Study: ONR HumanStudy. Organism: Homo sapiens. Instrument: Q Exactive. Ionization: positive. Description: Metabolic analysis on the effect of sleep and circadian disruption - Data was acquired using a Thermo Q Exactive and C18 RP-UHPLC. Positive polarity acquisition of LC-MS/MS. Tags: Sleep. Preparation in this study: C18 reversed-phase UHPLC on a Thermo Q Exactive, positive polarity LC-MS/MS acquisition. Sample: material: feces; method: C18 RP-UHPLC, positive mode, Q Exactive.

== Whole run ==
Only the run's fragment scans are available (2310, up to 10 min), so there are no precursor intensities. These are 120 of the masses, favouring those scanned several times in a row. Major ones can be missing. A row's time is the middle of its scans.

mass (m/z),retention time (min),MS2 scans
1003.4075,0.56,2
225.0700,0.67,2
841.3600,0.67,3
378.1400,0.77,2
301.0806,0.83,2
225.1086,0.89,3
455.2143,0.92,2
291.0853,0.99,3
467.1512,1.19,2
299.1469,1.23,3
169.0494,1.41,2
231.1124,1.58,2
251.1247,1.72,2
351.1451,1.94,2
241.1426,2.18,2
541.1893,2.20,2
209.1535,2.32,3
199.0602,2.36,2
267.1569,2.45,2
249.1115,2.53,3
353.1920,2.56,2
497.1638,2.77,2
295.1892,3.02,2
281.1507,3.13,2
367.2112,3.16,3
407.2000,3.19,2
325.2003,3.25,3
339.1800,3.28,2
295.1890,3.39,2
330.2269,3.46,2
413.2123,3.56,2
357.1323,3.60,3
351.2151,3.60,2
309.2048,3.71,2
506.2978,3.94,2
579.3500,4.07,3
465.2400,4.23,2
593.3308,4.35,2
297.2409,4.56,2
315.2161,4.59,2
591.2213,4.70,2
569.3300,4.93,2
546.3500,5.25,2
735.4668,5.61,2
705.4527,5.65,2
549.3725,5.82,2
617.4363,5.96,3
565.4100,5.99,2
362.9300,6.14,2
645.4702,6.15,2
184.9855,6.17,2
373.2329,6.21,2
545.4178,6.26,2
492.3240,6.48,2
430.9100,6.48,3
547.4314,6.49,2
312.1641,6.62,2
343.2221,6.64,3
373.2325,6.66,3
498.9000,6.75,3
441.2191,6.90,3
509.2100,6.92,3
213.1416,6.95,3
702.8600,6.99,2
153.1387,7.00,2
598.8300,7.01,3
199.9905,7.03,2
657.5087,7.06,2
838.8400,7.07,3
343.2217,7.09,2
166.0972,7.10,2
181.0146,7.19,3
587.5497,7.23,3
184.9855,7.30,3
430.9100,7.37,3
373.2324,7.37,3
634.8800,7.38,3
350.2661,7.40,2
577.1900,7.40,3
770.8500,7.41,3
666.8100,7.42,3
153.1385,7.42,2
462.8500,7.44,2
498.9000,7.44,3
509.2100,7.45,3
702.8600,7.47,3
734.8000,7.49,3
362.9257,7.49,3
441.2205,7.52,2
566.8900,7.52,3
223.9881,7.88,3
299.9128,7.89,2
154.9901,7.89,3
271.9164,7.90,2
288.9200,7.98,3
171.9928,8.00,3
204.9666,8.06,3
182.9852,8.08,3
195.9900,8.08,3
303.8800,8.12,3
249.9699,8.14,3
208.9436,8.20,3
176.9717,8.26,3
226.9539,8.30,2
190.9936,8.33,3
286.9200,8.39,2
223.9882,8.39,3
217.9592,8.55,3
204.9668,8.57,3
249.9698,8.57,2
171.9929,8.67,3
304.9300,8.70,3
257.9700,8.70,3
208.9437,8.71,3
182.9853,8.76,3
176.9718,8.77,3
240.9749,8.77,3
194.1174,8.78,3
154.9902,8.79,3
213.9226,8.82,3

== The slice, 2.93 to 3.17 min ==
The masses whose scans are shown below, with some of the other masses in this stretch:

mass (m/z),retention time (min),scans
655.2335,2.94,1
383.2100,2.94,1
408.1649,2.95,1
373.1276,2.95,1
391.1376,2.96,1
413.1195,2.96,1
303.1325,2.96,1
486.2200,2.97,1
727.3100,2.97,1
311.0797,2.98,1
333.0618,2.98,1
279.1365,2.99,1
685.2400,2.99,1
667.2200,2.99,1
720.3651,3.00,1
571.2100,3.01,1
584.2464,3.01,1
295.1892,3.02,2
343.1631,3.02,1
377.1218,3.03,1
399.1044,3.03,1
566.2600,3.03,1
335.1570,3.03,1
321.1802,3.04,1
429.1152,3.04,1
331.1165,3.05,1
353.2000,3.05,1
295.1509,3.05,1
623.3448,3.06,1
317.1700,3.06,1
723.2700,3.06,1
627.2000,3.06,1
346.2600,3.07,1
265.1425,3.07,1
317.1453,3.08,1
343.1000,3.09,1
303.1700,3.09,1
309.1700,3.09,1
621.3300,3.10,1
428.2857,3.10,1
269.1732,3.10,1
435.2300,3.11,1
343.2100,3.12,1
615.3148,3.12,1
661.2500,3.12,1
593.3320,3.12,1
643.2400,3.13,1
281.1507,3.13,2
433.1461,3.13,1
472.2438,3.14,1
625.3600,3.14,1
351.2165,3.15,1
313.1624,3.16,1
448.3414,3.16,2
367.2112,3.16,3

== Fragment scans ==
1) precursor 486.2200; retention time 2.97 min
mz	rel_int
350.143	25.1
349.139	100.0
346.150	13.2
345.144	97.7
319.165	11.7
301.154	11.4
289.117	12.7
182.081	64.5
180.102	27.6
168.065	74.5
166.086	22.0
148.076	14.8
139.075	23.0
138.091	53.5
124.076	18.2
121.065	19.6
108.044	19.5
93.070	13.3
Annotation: Fragments with one fitting formula: 93.070 C7H9+.

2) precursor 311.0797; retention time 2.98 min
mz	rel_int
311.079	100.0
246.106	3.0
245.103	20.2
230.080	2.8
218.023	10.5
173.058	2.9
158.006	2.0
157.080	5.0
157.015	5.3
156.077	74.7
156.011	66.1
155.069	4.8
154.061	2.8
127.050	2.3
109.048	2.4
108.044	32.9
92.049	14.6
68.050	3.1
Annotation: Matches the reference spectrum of Sulfadimethoxine. Formula C12H14N4O4S, ion [M+H]+, structure COc1cc(NS(=O)(=O)c2ccc(N)cc2)nc(OC)n1. Ambiguous: Sulfadoxine (COc1ncnc(NS(=O)(=O)c2ccc(N)cc2)c1OC) fits too.
Peaks:
  311.079 C12H15N4O4S+ (precursor)
  245.103 C12H13N4O2+ (loss of H2O2S)
  218.023 C6H8N3O4S+ (loss of C6H7N)
  156.077 C6H10N3O2+
  156.011 C6H6NO2S+
  154.061 C6H8N3O2+
  127.050 C5H7N2O2+
  108.044 C6H6NO+
  92.049 C6H6N+

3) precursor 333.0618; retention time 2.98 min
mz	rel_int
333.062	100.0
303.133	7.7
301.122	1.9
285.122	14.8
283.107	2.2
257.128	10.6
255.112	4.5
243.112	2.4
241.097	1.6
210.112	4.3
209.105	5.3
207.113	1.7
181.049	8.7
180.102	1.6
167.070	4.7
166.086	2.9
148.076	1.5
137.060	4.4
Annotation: Appears at about the same time as scan 2, and together they fit one molecule, C12H14N4O4S, as [M+H]+ there and [M+Na]+ here. The ion is then C12H14N4NaO4S+.

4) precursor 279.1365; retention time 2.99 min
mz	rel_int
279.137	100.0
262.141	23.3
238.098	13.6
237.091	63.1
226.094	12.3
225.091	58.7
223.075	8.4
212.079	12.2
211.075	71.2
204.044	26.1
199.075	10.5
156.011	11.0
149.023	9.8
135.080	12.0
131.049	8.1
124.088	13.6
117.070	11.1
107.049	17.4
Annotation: [M+H]+ of C19H18O2; a weak lead is Oc1ccc2cc1Oc1ccc(cc1)CCC=CC=CC2 or something close to it. (p = 0.50).
Peaks:
  279.137 C19H19O2+ (precursor)
  238.098 C16H14O2+•
  237.091 C16H13O2+ (loss of C3H6)
  225.091 C15H13O2+ (loss of C4H6)
  223.075 C15H11O2+ (loss of C4H8)
  211.075 C14H11O2+ (loss of C5H8)
  199.075 C13H11O2+ (loss of C6H8)
  135.080 C9H11O+
  131.049 C9H7O+
  117.070 C9H9+
  107.049 C7H7O+
Structure candidates for C19H18O2 [M+H]+, most likely first:
  Oc1ccc2cc1Oc1ccc(cc1)CCC=CC=CC2: 0.38
  Oc1ccc2cc1-c1cc(ccc1O)CCC=CC=CC2: 0.03
  none of these: 0.59

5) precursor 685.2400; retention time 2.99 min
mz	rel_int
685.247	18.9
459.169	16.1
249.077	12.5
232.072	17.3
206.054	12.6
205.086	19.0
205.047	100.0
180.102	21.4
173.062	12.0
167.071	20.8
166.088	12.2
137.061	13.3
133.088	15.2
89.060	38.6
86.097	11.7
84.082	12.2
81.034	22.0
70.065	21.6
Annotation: Fragments with one fitting formula: 89.060 C4H9O2+, 86.097 C5H12N+, 84.082 C5H10N+, 70.065 C4H8N+.

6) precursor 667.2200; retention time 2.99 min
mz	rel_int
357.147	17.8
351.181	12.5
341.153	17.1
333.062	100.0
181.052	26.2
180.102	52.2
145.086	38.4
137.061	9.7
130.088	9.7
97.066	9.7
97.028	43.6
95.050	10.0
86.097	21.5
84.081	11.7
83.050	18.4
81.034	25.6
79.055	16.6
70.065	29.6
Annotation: Fragments with one fitting formula: 137.061 C8H9O2+, 97.066 C6H9O+, 95.050 C6H7O+, 86.097 C5H12N+, 84.081 C5H10N+, 83.050 C5H7O+, 81.034 C5H5O+, 79.055 C6H7+, 70.065 C4H8N+.

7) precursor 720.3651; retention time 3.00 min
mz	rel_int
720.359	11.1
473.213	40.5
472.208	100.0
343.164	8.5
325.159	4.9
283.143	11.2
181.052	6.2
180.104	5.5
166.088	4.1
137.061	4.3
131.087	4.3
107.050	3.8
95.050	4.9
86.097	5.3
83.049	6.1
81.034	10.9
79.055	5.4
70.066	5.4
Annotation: Fragments with one fitting formula: 86.097 C5H12N+, 79.055 C6H7+, 70.066 C4H8N+.

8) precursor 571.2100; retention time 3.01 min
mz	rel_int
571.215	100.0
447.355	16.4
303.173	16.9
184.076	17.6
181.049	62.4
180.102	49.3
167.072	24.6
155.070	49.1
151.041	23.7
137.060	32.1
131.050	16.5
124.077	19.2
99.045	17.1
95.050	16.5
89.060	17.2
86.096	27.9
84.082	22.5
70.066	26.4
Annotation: Fragments with one fitting formula: 99.045 C5H7O2+, 95.050 C6H7O+, 89.060 C4H9O2+, 86.096 C5H12N+, 84.082 C5H10N+, 70.066 C4H8N+.

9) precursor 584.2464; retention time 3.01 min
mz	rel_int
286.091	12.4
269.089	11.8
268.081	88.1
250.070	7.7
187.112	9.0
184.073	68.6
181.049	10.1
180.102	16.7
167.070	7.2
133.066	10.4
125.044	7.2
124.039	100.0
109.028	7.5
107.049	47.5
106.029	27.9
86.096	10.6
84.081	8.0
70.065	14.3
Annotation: Fragments with one fitting formula: 86.096 C5H12N+, 84.081 C5H10N+, 70.065 C4H8N+.

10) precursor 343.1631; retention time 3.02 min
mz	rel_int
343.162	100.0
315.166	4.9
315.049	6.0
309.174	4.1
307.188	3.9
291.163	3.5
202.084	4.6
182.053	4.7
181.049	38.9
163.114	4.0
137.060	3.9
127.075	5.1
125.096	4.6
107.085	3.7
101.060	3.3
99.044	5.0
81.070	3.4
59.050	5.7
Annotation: Best ion formula, uncertain: C17H24N2NaO4+. This ion alone may not settle the call. (p = 0.73).
Peaks:
  343.162 C17H24N2NaO4+ (precursor)
  315.166 C16H24N2NaO3+ (loss of CO)
  202.084 C10H13NNaO2+
  181.049 C9H9O4+
  137.060 C8H9O2+
  127.075 C7H11O2+
  107.085 C8H11+
  101.060 C5H9O2+
  99.044 C5H7O2+
  81.070 C6H9+
  59.050 C3H7O+

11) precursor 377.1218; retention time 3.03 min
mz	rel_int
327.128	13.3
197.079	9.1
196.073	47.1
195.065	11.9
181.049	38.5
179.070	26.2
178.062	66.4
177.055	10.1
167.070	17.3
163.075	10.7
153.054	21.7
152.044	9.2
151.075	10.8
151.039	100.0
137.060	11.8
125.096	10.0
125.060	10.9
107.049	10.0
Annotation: Likely formula C19H20O8 ([M+H]+, ion C19H21O8+). (p = 0.83).
Peaks:
  197.079 C10H13O4+
  196.073 C10H12O4+•
  195.065 C10H11O4+
  181.049 C9H9O4+
  179.070 C10H11O3+
  178.062 C10H10O3+•
  177.055 C10H9O3+
  167.070 C9H11O3+
  163.075 C10H11O2+
  153.054 C8H9O3+
  151.075 C9H11O2+
  151.039 C8H7O3+
  137.060 C8H9O2+
  125.060 C7H9O2+
  107.049 C7H7O+

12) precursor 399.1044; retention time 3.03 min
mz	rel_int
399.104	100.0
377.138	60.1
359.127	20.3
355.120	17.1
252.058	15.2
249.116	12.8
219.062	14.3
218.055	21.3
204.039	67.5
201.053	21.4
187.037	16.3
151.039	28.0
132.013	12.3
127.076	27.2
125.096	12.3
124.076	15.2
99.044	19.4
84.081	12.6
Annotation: Comes out with scan 11, and the two masses fit one molecule, C19H20O8, as [M+H]+ there and [M+Na]+ here. Going by this scan only: Fragments with one fitting formula: 84.081 C5H10N+.

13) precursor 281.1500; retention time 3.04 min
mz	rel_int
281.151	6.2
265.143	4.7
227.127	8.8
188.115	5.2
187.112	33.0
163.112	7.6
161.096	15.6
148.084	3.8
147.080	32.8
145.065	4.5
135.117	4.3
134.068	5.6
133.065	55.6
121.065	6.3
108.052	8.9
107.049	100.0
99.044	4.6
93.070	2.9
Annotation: Tentative formulas, best first: C14H21N2O4+, score 0.21.

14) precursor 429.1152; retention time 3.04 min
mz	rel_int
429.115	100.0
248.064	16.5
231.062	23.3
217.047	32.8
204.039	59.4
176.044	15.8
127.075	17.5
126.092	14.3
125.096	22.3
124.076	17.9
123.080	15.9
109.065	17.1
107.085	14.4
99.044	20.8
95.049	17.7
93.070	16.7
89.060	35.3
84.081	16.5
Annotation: Fragments with one fitting formula: 107.085 C8H11+, 93.070 C7H9+, 89.060 C4H9O2+, 84.081 C5H10N+.

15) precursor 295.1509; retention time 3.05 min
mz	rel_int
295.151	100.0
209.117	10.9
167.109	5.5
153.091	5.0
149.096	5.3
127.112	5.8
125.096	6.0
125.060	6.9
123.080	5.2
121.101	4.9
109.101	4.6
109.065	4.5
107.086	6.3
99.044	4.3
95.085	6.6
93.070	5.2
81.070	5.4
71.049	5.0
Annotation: Likely inorganic or metal-containing ion. A better scan would help confirm this. (p = 0.78)

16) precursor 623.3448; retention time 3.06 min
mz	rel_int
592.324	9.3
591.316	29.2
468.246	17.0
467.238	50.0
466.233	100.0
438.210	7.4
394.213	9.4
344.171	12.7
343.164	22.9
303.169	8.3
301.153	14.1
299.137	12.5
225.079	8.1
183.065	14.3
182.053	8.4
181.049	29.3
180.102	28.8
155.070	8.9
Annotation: Precursor loses CH4O to 591.316.

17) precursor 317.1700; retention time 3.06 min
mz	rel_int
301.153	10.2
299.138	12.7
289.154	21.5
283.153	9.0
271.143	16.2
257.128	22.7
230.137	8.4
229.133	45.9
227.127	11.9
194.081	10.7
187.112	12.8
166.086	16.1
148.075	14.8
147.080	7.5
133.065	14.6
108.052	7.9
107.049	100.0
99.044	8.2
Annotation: Tentative formulas, best first: C14H25N2O6+, score 0.69. If right, neutral C14H24N2O6, [M+H]+. If C14H25N2O6+: assigned product ions: 227.127 C12H19O4+, 187.112 C13H15O+, 166.086 C9H12NO2+, 148.075 C9H10NO+, 147.080 C10H11O+, 133.065 C9H9O+, 107.049 C7H7O+, 99.044 C5H7O2+.

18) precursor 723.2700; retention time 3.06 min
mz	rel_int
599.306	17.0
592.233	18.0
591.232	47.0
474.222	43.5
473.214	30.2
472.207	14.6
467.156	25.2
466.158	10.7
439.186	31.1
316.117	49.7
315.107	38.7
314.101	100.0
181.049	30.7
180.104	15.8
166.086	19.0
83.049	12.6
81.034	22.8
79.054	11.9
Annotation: Fragments with one fitting formula: 79.054 C6H7+.

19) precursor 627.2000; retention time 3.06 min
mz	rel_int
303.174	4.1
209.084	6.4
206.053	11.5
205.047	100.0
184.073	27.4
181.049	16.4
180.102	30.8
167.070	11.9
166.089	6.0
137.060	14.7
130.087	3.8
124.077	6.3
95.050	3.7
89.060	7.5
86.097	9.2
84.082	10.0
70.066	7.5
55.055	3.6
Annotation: Tentative formulas, best first: C20H40N2O18P+, score 0.10. Fragments with one fitting formula: 124.077 C7H10NO+, 89.060 C4H9O2+, 86.097 C5H12N+, 84.082 C5H10N+, 70.066 C4H8N+.

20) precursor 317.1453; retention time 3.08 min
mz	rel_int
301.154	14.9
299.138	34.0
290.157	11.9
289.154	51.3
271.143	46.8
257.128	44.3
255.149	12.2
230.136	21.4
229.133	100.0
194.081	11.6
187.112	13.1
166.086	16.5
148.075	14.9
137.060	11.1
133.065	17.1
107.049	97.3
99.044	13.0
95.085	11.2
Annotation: Fragments with one fitting formula: 95.085 C7H11+.

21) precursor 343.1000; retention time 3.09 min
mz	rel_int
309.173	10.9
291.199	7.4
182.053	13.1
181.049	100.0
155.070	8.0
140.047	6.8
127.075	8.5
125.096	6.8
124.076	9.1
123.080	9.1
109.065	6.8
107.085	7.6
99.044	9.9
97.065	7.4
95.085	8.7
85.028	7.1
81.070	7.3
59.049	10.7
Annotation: Fragments with one fitting formula: 107.085 C8H11+, 95.085 C7H11+, 85.028 C4H5O2+, 81.070 C6H9+, 59.049 C3H7O+.

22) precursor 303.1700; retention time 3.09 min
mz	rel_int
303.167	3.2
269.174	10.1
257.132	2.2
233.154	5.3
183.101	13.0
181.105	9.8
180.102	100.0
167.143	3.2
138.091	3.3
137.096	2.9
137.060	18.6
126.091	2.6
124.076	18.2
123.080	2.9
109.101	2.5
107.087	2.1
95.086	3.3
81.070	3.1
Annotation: Best ion formula, uncertain: C17H23N2O3+. (p = 0.73).
Peaks:
  303.167 C17H23N2O3+ (precursor)
  233.154 C15H21O2+ (loss of C2H2N2O)
  183.101 C10H15O3+
  180.102 C10H14NO2+
  137.060 C8H9O2+
  124.076 C7H10NO+

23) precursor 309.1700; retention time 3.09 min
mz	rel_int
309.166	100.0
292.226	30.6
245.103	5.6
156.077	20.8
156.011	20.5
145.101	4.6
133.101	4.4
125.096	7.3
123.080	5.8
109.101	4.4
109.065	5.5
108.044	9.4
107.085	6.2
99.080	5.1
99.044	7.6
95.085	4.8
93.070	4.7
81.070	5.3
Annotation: Fragments with one fitting formula: 145.101 C11H13+, 133.101 C10H13+, 109.101 C8H13+, 107.085 C8H11+, 95.085 C7H11+, 93.070 C7H9+, 81.070 C6H9+.

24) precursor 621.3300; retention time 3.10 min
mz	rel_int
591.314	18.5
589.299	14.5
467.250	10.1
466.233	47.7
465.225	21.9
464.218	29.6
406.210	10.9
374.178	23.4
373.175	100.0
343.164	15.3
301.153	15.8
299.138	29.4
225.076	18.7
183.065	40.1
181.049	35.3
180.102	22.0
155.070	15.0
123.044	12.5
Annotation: Best ion formula, uncertain: C34H45N4O7+. (p = 0.74).
Peaks:
  591.314 C33H43N4O6+ (loss of CH2O)
  589.299 C33H41N4O6+ (loss of CH4O)
  467.250 C22H35N4O7+
  466.233 C26H32N3O5+
  465.225 C28H33O6+
  464.218 C26H30N3O5+
  406.210 C24H28N3O3+
  373.175 C20H25N2O5+
  343.164 C19H23N2O4+
  301.153 C17H21N2O3+
  299.138 C17H19N2O3+
  181.049 C9H9O4+
  180.102 C10H14NO2+
  155.070 C8H11O3+
  123.044 C7H7O2+

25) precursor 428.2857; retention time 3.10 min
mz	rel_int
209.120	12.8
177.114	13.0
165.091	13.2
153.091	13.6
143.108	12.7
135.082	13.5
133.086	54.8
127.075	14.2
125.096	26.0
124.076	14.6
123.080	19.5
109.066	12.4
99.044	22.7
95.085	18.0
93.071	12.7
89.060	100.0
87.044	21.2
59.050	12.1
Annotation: Tentative formulas, best first: C19H42NO9+, score 0.23. Fragments with one fitting formula: 95.085 C7H11+, 93.071 C7H9+, 89.060 C4H9O2+, 87.044 C4H7O2+, 59.050 C3H7O+.

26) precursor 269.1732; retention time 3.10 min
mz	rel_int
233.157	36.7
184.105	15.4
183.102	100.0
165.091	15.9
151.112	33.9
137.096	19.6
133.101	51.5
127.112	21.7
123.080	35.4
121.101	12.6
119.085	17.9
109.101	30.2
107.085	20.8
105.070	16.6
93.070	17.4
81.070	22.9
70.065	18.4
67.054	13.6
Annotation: Fragments with one fitting formula: 133.101 C10H13+, 121.101 C9H13+, 119.085 C9H11+, 109.101 C8H13+, 107.085 C8H11+, 105.070 C8H9+, 93.070 C7H9+, 81.070 C6H9+, 70.065 C4H8N+, 67.054 C5H7+.

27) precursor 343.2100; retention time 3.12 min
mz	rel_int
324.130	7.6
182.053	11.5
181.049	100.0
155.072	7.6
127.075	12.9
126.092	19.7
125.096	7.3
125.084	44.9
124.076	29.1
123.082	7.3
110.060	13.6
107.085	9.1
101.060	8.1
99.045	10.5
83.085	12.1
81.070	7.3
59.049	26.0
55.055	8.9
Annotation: Likely formula C18H30O6 ([M+H]+, ion C18H31O6+). (p = 0.76).
Peaks:
  181.049 C9H9O4+
  127.075 C7H11O2+
  107.085 C8H11+
  101.060 C5H9O2+
  99.045 C5H7O2+
  83.085 C6H11+
  81.070 C6H9+
  59.049 C3H7O+
  55.055 C4H7+

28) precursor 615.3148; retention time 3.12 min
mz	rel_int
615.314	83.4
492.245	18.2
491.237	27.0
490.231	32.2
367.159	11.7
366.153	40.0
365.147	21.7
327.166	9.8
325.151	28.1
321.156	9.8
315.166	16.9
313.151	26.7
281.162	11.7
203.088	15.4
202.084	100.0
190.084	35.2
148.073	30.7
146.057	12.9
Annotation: Tentatively Urobilinogen, CCC1=C(C)C(Cc2[nH]c(Cc3[nH]c(CC4NC(=O)C(C)=C4CC)c(C)c3CCC(=O)O)c(CCC(=O)O)c2C)NC1=O (C33H44N4O6, [M+Na]+). (p = 0.63). Likely class: Tetrapyrroles and derivatives.
Peaks:
  615.314 C33H44N4NaO6+ (precursor)
  492.245 C26H35N3NaO5+
  491.237 C28H36NaO6+
  202.084 C10H13NNaO2+
  190.084 C9H13NNaO2+
  148.073 C7H11NNaO+
  146.057 C7H9NNaO+
Structure candidates for C33H44N4O6 [M+Na]+, most likely first:
  Urobilinogen, CCC1=C(C)C(Cc2[nH]c(Cc3[nH]c(CC4NC(=O)C(C)=C4CC)c(C)c3CCC(=O)O)c(CCC(=O)O)c2C)NC1=O: 0.63
  CCC1=C(C)C(Cc2[nH]c(Cc3[nH]c(CC4NC(=O)C(CC)=C4C)c(C)c3CCC(=O)O)c(CCC(=O)O)c2C)NC1=O: 0.04
  none of these: 0.33

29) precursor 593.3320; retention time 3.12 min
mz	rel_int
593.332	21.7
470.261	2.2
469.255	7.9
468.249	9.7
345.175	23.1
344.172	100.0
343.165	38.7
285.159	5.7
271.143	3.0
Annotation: Comes out with scan 28, and together they fit one molecule, C33H44N4O6, as [M+Na]+ there and [M+H]+ here. The ion is then C33H45N4O6+.
Peaks:
  593.332 C33H45N4O6+ (precursor)
  469.255 C28H37O6+
  468.249 C26H34N3O5+
  344.172 C19H24N2O4+•
  343.165 C19H23N2O4+
  285.159 C17H21N2O2+
Structure candidates for C33H44N4O6 [M+H]+, most likely first:
  CCC1=C(C)C(Cc2[nH]c(C=C3N=C(CC4NC(=O)C(C)C4CC)C(C)=C3CCC(=O)O)c(CCC(=O)O)c2C)NC1=O (in silico): 0.16
  none of these: 0.84

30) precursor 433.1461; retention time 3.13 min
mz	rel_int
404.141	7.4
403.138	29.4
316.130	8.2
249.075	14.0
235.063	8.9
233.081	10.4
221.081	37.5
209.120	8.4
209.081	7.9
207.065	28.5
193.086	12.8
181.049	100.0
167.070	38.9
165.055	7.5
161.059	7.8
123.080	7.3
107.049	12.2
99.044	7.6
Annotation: Likely formula C22H24O9 ([M+H]+, ion C22H25O9+). (p = 0.83).
Peaks:
  403.138 C21H23O8+ (loss of CH2O)
  249.075 C13H13O5+
  233.081 C13H13O4+
  221.081 C12H13O4+
  209.081 C11H13O4+
  207.065 C11H11O4+
  193.086 C11H13O3+
  181.049 C9H9O4+
  167.070 C9H11O3+
  165.055 C9H9O3+
  161.059 C10H9O2+
  123.080 C8H11O+
  107.049 C7H7O+
  99.044 C5H7O2+

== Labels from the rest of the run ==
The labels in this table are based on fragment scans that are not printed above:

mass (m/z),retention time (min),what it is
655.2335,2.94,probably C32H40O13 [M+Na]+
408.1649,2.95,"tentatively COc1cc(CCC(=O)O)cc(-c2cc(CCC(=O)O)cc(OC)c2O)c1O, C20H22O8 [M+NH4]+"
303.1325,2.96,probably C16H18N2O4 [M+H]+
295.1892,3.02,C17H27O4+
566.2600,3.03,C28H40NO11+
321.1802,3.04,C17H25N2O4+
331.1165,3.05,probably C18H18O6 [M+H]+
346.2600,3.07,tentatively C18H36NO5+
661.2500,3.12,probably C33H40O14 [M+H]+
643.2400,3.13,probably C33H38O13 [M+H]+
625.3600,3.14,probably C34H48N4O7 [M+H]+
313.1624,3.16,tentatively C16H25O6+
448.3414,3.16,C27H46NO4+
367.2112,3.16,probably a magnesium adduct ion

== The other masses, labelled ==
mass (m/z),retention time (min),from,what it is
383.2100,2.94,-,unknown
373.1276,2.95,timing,probably [M+H-H2O]+ of the molecule that gives 408.1649 (C20H22O8)
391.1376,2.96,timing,probably [M+H]+ of the molecule that gives 408.1649 (C20H22O8)
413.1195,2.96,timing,probably [M+Na]+ of the molecule that gives 408.1649 (C20H22O8)
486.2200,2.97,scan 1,unknown
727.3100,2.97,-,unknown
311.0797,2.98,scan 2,"putatively Sulfadimethoxine or an isomer, C12H14N4O4S [M+H]+, often an added standard"
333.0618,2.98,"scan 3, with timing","probably [M+Na]+ of the molecule that gives 311.0797 (putatively Sulfadimethoxine or an isomer), often an added standard"
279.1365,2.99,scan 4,"tentatively Oc1ccc2cc1Oc1ccc(cc1)CCC=CC=CC2 or an isomer, C19H18O2 [M+H]+"
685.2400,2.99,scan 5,unknown
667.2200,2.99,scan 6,unknown
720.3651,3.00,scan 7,unknown
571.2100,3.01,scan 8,unknown
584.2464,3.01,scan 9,unknown
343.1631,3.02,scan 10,tentatively C17H24N2NaO4+
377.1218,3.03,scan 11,probably C19H20O8 [M+H]+
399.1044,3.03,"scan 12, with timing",probably [M+Na]+ of the molecule that gives 377.1218 (C19H20O8)
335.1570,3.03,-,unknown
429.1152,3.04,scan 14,unknown
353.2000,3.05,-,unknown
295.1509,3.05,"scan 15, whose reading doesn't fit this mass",unknown
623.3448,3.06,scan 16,unknown
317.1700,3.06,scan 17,unknown
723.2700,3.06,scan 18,unknown
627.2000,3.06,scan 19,unknown
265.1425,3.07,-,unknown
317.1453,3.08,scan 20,unknown
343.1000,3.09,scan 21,unknown
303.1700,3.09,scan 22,tentatively C17H23N2O3+
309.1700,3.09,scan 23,unknown
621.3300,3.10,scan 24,tentatively C34H45N4O7+
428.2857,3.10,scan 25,unknown
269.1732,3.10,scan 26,unknown
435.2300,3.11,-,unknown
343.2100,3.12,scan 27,probably C18H30O6 [M+H]+
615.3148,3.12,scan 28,"tentatively Urobilinogen, C33H44N4O6 [M+Na]+"
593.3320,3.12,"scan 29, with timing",probably [M+H]+ of the molecule that gives 615.3148 (tentatively Urobilinogen)
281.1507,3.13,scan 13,unknown
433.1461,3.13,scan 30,probably C22H24O9 [M+H]+
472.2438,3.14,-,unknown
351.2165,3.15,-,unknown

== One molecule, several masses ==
- At 2.95 min, 4 masses probably come from one molecule, tentatively COc1cc(CCC(=O)O)cc(-c2cc(CCC(=O)O)cc(OC)c2O)c1O (C20H22O8): 408.1649 [M+NH4]+, 391.1376 [M+H]+, 413.1195 [M+Na]+ and 373.1276 [M+H-H2O]+.
- At 2.98 min, 2 masses probably come from one molecule, putatively Sulfadimethoxine or an isomer (C12H14N4O4S), often an added standard: 311.0797 [M+H]+ and 333.0618 [M+Na]+.
- At 3.03 min, 2 masses probably come from one molecule, C19H20O8: 377.1218 [M+H]+ and 399.1044 [M+Na]+.
- At 3.12 min, 2 masses probably come from one molecule, tentatively Urobilinogen (C33H44N4O6): 615.3148 [M+Na]+ and 593.3320 [M+H]+.